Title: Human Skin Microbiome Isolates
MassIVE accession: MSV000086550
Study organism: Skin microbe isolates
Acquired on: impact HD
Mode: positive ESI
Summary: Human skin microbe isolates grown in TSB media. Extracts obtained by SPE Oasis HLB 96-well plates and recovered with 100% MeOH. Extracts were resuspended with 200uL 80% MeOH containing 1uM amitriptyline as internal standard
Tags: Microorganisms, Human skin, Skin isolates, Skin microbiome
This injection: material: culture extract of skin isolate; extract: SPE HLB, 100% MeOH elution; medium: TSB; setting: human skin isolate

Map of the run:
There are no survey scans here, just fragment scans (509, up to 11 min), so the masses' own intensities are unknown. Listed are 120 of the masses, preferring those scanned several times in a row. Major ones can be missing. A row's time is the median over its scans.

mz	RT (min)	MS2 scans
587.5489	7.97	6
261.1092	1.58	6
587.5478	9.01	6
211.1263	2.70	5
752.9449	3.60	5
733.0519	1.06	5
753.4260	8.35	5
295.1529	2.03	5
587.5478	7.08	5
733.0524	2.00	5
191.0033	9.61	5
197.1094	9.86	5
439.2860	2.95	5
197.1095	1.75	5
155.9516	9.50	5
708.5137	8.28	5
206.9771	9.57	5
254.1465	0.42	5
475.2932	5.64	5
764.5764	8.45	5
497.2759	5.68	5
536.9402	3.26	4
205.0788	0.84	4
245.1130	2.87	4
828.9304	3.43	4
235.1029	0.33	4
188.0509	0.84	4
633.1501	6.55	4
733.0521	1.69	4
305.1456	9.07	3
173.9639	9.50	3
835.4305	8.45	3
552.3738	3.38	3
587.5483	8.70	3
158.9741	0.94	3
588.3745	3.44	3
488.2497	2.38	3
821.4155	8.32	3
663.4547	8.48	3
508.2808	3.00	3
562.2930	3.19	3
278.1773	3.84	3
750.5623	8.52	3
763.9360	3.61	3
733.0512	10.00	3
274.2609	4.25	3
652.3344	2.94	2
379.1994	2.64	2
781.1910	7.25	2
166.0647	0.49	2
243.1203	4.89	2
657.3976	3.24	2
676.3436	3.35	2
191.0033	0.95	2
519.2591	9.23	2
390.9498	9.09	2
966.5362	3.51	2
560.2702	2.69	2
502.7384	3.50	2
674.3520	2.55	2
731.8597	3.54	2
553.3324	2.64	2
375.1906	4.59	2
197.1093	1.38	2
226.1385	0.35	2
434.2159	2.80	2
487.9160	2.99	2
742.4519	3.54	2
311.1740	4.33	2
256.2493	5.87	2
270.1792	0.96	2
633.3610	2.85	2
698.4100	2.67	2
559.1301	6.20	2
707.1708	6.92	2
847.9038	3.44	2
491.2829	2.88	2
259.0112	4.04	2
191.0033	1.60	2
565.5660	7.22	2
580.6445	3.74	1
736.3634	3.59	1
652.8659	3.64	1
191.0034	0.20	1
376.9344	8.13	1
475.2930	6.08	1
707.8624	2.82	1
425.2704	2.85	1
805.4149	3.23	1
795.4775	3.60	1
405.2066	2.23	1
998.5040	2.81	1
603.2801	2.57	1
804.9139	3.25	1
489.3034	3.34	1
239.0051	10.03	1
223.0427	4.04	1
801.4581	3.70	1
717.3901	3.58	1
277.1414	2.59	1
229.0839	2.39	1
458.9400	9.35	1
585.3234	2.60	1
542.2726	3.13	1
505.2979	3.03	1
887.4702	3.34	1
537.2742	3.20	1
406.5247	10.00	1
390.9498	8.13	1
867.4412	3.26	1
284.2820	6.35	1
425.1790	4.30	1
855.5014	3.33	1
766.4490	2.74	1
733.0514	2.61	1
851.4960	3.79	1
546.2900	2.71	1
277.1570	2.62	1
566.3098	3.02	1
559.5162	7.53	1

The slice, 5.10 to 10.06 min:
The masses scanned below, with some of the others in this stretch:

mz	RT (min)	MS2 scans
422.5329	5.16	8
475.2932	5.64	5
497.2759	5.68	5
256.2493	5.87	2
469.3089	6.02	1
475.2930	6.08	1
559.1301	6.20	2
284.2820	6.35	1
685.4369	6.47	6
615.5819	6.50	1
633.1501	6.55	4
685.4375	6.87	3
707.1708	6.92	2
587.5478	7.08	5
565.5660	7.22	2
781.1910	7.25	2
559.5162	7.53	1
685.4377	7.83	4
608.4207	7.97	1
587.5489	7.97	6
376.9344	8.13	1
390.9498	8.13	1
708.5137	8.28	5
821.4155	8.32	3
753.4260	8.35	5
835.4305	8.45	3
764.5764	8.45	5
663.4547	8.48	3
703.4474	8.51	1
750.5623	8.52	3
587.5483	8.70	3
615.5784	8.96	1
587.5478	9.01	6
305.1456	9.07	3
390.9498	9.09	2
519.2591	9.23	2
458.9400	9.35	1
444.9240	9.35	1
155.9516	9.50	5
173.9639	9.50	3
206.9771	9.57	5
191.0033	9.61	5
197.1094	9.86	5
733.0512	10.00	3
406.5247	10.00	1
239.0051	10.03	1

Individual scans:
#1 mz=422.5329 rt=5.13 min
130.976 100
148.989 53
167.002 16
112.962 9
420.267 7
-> Likely inorganic or metal-containing ion. A better scan would help confirm this. Estimated probability 0.78.

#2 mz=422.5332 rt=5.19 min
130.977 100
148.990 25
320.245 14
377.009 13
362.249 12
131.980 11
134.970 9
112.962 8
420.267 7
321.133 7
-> Likely inorganic or metal-containing ion. Estimated probability 0.80.

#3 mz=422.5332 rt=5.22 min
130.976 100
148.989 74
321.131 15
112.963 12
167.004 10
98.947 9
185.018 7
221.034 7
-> Likely inorganic or metal-containing ion. Estimated probability 0.80.

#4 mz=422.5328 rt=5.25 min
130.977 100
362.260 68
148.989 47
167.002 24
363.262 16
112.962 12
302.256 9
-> Likely inorganic or metal-containing ion. A better scan would help confirm this. Estimated probability 0.78.

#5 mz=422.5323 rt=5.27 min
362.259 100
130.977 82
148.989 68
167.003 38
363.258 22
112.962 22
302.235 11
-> Likely inorganic or metal-containing ion. A better scan would help confirm this. Estimated probability 0.78.

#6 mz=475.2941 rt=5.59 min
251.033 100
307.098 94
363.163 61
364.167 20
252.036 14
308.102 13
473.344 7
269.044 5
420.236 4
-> Ion formula probably C26H35N8O+. Another ion of the same compound would help confirm this. Much of the strong signal is not assigned to this ion.

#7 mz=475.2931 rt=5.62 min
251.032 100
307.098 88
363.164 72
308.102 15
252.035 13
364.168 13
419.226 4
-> Ion formula probably C26H35N8O+. Another ion of the same compound would help confirm this. Much of the strong signal is not assigned to this ion.

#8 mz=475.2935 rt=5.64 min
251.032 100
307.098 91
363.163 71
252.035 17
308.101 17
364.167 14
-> Ion formula probably C26H35N8O+. Another ion of the same compound would help confirm this. Much of the strong signal is not assigned to this ion.

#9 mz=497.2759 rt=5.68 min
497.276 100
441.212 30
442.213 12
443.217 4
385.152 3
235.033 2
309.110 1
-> Ion formula probably C26H34N8NaO+. A better scan would help confirm this. Estimated probability 0.78.
Peaks:
497.276 precursor
441.212 C22H26N8NaO+
309.110 C18H14N4Na+

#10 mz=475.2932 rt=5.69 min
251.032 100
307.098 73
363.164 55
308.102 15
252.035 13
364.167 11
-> Ion formula probably C26H35N8O+. Another ion of the same compound would help confirm this. Much of the strong signal is not assigned to this ion.

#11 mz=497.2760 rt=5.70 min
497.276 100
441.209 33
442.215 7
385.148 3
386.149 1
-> Ion formula probably C26H34N8NaO+. A better scan would help confirm this.

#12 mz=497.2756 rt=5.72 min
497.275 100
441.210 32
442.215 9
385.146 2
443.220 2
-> Ion formula probably C26H34N8NaO+. A better scan would help confirm this.

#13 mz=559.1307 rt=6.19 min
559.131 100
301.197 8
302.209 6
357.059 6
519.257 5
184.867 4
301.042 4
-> Ion formula probably C26H25ClN6NaO3S+. A better scan would help confirm this.

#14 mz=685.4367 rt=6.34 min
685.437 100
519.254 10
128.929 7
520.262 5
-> Ion formula probably C42H63NaO4P+. Another ion of the same compound would help confirm this.

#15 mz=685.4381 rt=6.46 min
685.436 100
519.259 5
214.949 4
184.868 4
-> Ion formula C42H63NaO4P+; adduct and structure open. Another ion of the same compound would help confirm this.

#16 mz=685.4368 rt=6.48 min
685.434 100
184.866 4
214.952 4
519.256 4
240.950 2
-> Ion formula probably C42H63NaO4P+. A better scan would help confirm this.

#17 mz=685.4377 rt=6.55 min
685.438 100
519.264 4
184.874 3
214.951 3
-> Ion formula probably C42H63NaO4P+. A better scan would help confirm this.

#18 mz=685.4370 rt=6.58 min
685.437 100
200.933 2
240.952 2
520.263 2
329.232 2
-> Ion formula probably C42H63NaO4P+. A better scan would help confirm this.

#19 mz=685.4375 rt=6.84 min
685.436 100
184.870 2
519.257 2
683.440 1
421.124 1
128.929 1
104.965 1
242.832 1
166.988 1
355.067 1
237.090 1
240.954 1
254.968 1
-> Ion formula probably C42H63NaO4P+. Another ion of the same compound would help confirm this.

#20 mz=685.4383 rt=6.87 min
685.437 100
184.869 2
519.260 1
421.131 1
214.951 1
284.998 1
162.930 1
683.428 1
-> Ion formula probably C42H63NaO4P+. Another ion of the same compound would help confirm this.

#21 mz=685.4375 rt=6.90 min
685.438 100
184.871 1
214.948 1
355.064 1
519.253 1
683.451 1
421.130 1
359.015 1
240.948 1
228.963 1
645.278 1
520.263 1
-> Ion formula C42H63NaO4P+; adduct and structure open. Another ion of the same compound would help confirm this.

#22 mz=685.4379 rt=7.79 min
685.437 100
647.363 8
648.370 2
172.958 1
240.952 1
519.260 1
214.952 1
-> Ion formula probably C42H63NaO4P+. Another ion of the same compound would help confirm this.

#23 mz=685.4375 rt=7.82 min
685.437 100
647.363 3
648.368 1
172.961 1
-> Ion formula C42H63NaO4P+; adduct and structure open. Another ion of the same compound would help confirm this.

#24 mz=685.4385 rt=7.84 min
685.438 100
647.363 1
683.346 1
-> Ion formula probably C42H63NaO4P+. Another ion of the same compound would help confirm this.

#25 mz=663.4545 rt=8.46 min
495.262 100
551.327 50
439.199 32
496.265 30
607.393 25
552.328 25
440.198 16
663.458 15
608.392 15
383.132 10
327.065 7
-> Ion formula C42H64O4P+; adduct and structure open. A better scan would help confirm this.

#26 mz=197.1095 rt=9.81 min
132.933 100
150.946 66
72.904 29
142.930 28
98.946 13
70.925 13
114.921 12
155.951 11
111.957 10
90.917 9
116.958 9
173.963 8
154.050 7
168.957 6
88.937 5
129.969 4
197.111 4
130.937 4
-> Likely inorganic or metal-containing ion. A better scan would help confirm this. Estimated probability 0.78.

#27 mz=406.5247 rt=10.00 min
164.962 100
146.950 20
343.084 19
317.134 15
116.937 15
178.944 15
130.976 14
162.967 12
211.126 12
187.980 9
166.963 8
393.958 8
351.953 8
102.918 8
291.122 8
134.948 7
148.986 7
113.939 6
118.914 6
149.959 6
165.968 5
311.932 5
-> Likely inorganic or metal-containing ion. Estimated probability 0.80.

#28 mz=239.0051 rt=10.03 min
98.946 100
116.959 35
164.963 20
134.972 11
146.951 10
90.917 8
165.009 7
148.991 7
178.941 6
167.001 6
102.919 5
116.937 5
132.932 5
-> Likely inorganic or metal-containing ion. Estimated probability 0.80.

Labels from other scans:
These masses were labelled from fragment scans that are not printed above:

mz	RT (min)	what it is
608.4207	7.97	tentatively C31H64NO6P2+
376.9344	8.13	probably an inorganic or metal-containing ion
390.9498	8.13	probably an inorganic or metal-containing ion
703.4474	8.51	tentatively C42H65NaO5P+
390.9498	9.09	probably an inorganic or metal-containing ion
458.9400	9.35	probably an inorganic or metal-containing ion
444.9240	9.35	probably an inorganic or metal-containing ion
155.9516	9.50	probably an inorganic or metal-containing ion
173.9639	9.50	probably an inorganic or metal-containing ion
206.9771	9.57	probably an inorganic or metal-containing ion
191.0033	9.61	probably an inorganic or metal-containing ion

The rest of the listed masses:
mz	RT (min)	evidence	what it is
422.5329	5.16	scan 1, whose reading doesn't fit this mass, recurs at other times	no label (perhaps background, or a peak's tail)
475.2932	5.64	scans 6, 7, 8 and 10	tentatively C26H35N8O+ (the spectrum may be mixed)
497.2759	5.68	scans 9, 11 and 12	tentatively C26H34N8NaO+
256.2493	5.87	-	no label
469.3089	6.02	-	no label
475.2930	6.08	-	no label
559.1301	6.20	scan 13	tentatively C26H25ClN6NaO3S+
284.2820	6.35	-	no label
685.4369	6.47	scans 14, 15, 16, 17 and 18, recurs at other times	tentatively C42H63NaO4P+ (perhaps background, or a peak's tail)
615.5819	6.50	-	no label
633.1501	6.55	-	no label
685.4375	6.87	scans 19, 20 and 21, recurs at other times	tentatively C42H63NaO4P+ (perhaps background, or a peak's tail)
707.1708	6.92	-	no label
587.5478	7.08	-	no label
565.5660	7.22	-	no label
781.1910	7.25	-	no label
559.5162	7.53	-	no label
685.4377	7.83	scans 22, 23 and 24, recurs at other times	tentatively C42H63NaO4P+ (perhaps background, or a peak's tail)
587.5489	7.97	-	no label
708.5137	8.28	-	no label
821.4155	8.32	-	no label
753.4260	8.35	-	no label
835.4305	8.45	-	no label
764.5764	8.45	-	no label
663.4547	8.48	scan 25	probably C42H64O4P+
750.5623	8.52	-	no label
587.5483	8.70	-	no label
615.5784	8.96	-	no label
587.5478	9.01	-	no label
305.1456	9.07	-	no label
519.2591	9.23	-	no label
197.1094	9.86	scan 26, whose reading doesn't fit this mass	no label
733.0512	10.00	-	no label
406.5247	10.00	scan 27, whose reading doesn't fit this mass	no label
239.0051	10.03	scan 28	probably an inorganic or metal-containing ion